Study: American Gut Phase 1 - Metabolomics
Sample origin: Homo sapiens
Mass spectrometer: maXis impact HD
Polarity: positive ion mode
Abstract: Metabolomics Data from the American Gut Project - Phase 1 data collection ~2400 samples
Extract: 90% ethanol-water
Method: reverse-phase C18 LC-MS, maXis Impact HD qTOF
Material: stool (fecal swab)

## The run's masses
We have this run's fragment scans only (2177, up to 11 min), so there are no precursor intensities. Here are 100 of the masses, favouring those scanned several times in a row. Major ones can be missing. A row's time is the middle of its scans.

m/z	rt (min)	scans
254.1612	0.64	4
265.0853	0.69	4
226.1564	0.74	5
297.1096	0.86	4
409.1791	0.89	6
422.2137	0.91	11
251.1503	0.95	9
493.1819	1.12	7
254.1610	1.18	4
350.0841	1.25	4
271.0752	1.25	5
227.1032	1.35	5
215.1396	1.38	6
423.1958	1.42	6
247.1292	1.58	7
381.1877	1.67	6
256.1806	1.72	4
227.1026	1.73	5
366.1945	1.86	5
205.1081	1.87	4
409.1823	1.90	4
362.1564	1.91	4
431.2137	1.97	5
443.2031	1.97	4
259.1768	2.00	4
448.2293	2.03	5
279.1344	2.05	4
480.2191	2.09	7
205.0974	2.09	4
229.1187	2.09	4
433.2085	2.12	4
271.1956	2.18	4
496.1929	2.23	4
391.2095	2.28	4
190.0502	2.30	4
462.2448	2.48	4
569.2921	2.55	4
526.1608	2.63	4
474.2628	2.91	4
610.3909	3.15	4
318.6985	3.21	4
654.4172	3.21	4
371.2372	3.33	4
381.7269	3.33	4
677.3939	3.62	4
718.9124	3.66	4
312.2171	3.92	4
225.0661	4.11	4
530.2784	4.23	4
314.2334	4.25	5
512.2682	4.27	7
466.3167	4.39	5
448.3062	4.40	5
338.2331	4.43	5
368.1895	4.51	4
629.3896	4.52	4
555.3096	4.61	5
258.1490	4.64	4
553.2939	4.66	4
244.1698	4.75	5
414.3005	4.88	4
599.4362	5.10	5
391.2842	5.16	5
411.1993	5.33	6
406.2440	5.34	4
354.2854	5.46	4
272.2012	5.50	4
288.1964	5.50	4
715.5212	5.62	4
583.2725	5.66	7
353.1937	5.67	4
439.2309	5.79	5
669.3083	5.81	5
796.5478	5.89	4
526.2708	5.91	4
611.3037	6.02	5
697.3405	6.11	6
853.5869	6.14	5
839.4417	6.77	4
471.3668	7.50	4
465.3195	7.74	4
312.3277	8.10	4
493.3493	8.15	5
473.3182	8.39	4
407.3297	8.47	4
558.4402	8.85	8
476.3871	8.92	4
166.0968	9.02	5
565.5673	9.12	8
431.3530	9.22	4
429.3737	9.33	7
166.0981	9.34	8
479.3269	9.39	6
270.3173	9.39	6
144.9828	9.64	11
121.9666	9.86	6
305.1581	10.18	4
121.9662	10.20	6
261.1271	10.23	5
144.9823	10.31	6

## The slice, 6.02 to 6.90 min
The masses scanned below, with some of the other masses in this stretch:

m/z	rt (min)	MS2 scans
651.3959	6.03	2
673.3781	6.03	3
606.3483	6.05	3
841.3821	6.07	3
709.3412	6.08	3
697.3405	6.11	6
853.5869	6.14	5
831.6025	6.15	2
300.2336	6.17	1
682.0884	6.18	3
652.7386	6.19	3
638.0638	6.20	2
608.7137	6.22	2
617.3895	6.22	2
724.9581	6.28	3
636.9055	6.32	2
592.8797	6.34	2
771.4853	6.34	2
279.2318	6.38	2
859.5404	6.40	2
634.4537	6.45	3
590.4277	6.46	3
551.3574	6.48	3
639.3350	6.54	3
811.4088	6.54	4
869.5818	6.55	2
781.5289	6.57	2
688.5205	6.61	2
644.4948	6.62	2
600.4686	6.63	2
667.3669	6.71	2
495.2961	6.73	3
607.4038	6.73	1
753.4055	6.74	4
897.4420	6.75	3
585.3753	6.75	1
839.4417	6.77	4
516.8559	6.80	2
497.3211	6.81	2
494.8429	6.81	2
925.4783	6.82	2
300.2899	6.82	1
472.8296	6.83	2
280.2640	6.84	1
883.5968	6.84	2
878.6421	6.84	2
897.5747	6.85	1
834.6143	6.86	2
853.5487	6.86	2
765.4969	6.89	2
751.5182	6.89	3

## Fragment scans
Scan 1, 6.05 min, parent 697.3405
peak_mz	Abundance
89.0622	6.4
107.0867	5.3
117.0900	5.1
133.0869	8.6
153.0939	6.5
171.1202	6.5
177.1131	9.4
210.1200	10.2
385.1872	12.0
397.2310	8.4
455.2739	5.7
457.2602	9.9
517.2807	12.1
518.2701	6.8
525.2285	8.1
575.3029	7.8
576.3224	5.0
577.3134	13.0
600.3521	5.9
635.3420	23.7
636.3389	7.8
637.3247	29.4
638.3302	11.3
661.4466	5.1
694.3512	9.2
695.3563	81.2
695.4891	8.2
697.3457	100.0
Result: Tentative composition C33H54NaO14+.

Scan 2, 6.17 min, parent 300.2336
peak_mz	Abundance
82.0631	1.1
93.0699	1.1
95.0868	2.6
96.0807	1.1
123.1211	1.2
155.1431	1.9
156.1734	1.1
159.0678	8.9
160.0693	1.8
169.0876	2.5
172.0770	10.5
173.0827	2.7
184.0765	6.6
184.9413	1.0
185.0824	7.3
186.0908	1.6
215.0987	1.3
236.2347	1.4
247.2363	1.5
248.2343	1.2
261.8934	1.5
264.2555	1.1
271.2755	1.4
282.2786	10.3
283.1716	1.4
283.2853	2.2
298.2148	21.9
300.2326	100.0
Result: Tentative composition C20H30NO+. A better scan would help confirm this.

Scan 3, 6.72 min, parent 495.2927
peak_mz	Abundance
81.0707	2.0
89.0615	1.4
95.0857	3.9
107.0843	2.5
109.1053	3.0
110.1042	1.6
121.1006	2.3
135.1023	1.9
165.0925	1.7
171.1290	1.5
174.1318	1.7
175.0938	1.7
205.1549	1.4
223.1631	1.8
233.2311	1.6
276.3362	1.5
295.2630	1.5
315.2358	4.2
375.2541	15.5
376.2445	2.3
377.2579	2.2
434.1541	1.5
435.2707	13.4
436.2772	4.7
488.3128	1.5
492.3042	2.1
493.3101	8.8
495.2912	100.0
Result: Tentative composition C25H44NaO8+.

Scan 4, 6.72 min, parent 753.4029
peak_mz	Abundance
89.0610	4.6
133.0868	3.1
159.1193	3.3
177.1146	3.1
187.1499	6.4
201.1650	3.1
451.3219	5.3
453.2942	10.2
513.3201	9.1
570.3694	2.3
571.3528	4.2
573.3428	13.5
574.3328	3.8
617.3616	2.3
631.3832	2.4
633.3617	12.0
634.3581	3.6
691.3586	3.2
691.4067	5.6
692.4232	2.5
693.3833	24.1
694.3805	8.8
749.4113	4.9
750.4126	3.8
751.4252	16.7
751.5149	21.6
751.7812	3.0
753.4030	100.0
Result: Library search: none. No confident formula. Mass differences fit C2H4O2 to 693.3833.

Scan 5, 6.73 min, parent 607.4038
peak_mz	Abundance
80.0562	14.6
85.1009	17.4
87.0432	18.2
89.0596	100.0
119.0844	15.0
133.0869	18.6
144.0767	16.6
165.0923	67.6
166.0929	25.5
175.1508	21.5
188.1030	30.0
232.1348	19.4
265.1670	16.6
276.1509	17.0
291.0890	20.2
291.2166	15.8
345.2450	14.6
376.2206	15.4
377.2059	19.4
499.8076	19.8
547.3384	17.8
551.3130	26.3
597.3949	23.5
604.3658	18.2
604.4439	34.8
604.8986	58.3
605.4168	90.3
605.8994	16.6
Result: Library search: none. No confident formula. Fragments with one fitting formula: 144.0767 C5H10N3O2+, 89.0596 C4H9O2+, 85.1009 C6H13+. Commonly read as 89.0596 (polyethylene glycol unit), though other structures fit.

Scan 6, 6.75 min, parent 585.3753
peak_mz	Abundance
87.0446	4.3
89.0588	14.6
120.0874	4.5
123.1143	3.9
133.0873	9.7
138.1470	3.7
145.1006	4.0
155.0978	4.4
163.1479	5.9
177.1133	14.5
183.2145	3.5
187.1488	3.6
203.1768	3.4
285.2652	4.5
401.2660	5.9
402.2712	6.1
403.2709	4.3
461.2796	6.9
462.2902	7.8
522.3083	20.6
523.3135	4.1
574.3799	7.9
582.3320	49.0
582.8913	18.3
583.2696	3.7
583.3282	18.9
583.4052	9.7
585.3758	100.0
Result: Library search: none. No confident formula. Fragments with one fitting formula: 163.1479 C12H19+, 87.0446 C4H7O2+.

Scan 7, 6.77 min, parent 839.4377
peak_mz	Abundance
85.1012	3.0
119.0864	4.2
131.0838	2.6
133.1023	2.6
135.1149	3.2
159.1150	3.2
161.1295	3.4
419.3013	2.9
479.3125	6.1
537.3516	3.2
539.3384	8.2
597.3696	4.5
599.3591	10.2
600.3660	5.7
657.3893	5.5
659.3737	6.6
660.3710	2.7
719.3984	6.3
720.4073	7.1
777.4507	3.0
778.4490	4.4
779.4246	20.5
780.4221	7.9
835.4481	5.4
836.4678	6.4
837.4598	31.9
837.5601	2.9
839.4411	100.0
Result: Tentative composition C41H68NaO16+. A better scan would help confirm this.

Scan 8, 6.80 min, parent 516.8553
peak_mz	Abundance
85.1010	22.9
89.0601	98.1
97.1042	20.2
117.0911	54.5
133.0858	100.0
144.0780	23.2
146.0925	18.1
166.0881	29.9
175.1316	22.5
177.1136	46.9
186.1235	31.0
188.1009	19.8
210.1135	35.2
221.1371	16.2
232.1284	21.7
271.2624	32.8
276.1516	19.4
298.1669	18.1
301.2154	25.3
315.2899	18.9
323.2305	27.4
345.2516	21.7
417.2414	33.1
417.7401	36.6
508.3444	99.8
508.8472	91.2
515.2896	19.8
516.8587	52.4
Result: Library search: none. No confident formula. Fragments with one fitting formula: 146.0925 C5H12N3O2+, 117.0911 C6H13O2+, 89.0601 C4H9O2+, 85.1010 C6H13+. Commonly read as 89.0601 (polyethylene glycol unit), though other structures fit.

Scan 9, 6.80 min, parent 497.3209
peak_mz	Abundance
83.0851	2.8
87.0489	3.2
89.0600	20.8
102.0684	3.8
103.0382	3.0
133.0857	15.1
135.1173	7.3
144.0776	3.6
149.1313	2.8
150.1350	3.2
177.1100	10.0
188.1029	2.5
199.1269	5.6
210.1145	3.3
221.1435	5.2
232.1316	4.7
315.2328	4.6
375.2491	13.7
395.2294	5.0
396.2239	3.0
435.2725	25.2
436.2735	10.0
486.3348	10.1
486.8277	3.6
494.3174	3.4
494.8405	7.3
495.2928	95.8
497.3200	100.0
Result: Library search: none. No confident formula. Fragments with one fitting formula: 135.1173 C10H15+, 89.0600 C4H9O2+. Commonly read as 89.0600 (polyethylene glycol unit), though other structures fit.

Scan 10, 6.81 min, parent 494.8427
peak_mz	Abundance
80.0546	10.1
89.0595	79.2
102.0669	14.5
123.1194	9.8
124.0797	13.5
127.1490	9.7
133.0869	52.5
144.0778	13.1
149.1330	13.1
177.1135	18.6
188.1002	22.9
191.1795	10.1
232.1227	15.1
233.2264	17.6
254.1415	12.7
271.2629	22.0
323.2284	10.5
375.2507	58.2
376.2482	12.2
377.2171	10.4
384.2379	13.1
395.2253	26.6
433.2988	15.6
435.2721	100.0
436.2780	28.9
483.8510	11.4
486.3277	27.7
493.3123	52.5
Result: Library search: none. No confident formula. Fragments with one fitting formula: 149.1330 C11H17+, 89.0595 C4H9O2+. Commonly read as 89.0595 (polyethylene glycol unit), though other structures fit.

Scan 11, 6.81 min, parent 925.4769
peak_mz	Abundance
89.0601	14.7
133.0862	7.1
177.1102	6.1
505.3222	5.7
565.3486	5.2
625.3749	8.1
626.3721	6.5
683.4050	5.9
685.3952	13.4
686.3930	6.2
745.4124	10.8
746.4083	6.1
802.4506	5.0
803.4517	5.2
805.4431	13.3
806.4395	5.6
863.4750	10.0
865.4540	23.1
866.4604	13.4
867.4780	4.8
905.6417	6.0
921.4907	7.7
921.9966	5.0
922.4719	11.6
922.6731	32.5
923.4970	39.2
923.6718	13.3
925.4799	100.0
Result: Tentative composition C45H74NaO18+.

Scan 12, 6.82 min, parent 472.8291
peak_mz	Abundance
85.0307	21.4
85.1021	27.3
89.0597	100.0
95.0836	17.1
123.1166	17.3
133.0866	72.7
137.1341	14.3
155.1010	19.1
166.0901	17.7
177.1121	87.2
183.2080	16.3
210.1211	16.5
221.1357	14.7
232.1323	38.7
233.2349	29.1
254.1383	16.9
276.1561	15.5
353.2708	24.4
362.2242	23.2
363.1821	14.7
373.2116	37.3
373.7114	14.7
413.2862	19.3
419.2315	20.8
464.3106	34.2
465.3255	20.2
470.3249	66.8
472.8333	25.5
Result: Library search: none. No confident formula. Fragments with one fitting formula: 123.1166 C9H15+, 89.0597 C4H9O2+. Commonly read as 89.0597 (polyethylene glycol unit), though other structures fit.

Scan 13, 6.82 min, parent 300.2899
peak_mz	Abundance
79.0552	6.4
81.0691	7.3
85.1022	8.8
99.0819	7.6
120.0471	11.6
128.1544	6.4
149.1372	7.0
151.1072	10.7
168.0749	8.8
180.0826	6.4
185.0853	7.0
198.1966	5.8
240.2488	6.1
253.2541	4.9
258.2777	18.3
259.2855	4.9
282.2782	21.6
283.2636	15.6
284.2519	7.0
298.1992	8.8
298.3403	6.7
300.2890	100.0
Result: Ion formula C18H38NO2+; adduct and structure open.

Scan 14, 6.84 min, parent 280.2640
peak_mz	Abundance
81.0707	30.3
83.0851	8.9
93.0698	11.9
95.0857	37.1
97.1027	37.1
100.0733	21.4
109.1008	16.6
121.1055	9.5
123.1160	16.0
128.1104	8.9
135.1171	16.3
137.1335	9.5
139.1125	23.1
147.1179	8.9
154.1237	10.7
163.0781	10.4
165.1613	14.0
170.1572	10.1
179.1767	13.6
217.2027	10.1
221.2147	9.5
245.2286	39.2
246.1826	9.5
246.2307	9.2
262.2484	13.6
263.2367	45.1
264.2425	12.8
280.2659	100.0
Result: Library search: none. No confident formula. Mass differences fit NH3 to 263.2367. Fragments with one fitting formula: 139.1125 C9H15O+, 135.1171 C10H15+, 95.0857 C7H11+, 93.0698 C7H9+.

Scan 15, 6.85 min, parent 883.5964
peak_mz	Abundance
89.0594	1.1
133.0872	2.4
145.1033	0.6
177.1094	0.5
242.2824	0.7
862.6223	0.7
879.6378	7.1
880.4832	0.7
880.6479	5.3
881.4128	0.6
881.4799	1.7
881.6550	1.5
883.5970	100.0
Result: Tentative composition C43H88NaO16+. This ion alone may not settle the call.

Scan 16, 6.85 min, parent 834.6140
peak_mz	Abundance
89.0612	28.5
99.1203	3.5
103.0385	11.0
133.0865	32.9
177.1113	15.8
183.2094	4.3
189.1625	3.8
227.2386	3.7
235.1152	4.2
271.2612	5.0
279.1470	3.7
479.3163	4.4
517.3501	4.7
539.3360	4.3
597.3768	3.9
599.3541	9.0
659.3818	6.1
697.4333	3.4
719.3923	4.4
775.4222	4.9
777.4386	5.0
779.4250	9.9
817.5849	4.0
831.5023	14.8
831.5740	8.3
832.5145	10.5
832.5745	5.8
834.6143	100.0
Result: Tentative composition C41H88NO15+. A better scan would help confirm this.

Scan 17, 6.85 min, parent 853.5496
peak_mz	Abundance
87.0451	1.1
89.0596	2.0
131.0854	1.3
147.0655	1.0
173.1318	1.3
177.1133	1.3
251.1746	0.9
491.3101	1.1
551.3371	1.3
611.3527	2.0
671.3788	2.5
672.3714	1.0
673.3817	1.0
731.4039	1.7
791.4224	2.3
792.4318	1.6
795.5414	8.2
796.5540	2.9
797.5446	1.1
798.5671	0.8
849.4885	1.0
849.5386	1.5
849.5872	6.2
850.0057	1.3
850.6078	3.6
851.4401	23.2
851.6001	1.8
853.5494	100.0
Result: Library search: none. No confident formula. Fragments with one fitting formula: 131.0854 C10H11+, 89.0596 C4H9O2+.

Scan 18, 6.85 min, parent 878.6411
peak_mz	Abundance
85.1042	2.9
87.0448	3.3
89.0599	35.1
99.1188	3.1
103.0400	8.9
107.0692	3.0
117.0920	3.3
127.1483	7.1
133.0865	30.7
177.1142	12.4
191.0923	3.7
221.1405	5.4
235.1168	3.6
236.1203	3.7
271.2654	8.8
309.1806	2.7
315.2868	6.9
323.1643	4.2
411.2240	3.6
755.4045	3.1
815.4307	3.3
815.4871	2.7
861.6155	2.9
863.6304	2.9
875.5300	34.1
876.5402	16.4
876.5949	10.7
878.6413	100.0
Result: Tentative composition C43H92NO16+.
Fragment ions:
  87.0448 C4H7O2+
  89.0599 C4H9O2+
  103.0400 C4H7O3+
  117.0920 C6H13O2+
  127.1483 C9H19+
  177.1142 C11H15NO+•
  191.0923 C8H15O5+
  221.1405 C13H19NO2+•
  236.1203 C17H16O+•
  323.1643 C21H23O3+
  411.2240 C18H35O10+
  861.6155 C43H89O16+ (loss of NH3)
  878.6413 precursor

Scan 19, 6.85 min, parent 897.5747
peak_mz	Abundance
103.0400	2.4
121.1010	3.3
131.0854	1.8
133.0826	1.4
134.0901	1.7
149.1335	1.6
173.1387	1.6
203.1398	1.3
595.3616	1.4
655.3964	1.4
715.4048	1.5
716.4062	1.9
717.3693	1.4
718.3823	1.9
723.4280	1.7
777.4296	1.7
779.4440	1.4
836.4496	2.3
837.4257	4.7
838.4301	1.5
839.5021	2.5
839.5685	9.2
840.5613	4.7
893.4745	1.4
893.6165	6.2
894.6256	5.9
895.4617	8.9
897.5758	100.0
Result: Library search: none. No confident formula. Fragments with one fitting formula: 131.0854 C10H11+, 121.1010 C9H13+.

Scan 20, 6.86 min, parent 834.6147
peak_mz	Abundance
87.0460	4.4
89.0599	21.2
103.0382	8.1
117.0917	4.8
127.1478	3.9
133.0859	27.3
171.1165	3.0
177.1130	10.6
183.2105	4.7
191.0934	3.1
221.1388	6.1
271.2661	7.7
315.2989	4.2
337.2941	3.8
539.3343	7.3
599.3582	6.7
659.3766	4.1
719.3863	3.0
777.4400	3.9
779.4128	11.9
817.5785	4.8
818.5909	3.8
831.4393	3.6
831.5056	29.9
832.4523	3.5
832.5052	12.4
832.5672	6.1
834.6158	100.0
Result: Tentative composition C41H88NO15+. A better scan would help confirm this.

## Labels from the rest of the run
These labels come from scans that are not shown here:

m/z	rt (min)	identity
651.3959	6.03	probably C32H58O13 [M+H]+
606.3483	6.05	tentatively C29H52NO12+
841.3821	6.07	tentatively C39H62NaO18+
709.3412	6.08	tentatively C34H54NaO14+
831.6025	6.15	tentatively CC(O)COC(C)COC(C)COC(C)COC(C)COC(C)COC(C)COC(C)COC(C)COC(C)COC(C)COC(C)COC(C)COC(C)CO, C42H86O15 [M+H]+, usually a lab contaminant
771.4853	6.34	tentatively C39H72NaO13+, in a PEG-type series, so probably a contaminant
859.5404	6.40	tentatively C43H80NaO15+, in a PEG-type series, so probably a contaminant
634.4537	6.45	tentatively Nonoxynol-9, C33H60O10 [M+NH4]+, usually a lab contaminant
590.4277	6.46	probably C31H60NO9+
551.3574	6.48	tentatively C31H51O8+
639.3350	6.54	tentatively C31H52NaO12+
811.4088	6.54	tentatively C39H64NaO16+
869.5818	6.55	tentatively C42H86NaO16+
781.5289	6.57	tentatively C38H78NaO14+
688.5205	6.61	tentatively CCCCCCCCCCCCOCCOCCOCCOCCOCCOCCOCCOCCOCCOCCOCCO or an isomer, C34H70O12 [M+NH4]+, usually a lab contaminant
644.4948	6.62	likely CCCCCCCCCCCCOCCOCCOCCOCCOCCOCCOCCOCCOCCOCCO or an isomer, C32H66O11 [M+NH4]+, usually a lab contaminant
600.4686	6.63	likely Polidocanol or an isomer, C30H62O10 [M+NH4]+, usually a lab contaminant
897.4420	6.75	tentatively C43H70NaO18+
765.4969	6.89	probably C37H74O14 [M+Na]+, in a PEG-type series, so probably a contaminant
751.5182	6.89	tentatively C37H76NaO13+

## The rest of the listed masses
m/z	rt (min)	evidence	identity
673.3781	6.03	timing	probably [M+Na]+ of the molecule that gives 651.3959 (C32H58O13)
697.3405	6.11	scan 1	tentatively C33H54NaO14+
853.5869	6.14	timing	probably [M+Na]+ of the molecule that gives 831.6025 (C42H86O15), usually a lab contaminant
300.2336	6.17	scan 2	tentatively C20H30NO+
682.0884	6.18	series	likely a PEG-type polymer or detergent, one of a series with steps of C2H4O
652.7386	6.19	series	likely a PEG-type polymer or detergent, one of a series with steps of C2H4O
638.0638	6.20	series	likely a PEG-type polymer or detergent, one of a series with steps of C2H4O
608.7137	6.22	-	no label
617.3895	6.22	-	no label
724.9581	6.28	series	likely a PEG-type polymer or detergent, one of a series with steps of C2H4O
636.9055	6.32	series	likely a PEG-type polymer or detergent, one of a series with steps of C2H4O
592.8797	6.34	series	likely a PEG-type polymer or detergent, one of a series with steps of C2H4O
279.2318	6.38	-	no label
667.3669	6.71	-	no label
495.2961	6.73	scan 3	tentatively C25H44NaO8+
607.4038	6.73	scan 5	no label
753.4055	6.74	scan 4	no label
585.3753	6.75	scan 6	no label
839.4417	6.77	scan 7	tentatively C41H68NaO16+
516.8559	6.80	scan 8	no label
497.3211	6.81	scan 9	no label
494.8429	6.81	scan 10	no label
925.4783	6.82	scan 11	tentatively C45H74NaO18+
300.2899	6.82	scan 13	probably C18H38NO2+
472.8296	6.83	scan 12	no label
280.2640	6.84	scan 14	no label
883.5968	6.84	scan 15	tentatively C43H88NaO16+
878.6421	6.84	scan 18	tentatively C43H92NO16+, in a PEG-type series, so probably a contaminant
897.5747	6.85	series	likely a PEG-type polymer or detergent, one of a series with steps of C2H4O
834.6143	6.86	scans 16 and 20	tentatively C41H88NO15+, in a PEG-type series, so probably a contaminant
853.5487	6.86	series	likely a PEG-type polymer or detergent, one of a series with steps of C2H4O

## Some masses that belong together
- At 6.03 min, 2 masses probably come from one molecule, C32H58O13: 651.3959 [M+H]+ and 673.3781 [M+Na]+.
- At 6.15 min, 2 masses probably come from one molecule, tentatively CC(O)COC(C)COC(C)COC(C)COC(C)COC(C)COC(C)COC(C)COC(C)COC(C)COC(C)COC(C)COC(C)COC(C)CO (C42H86O15), usually a lab contaminant: 831.6025 [M+H]+ and 853.5869 [M+Na]+.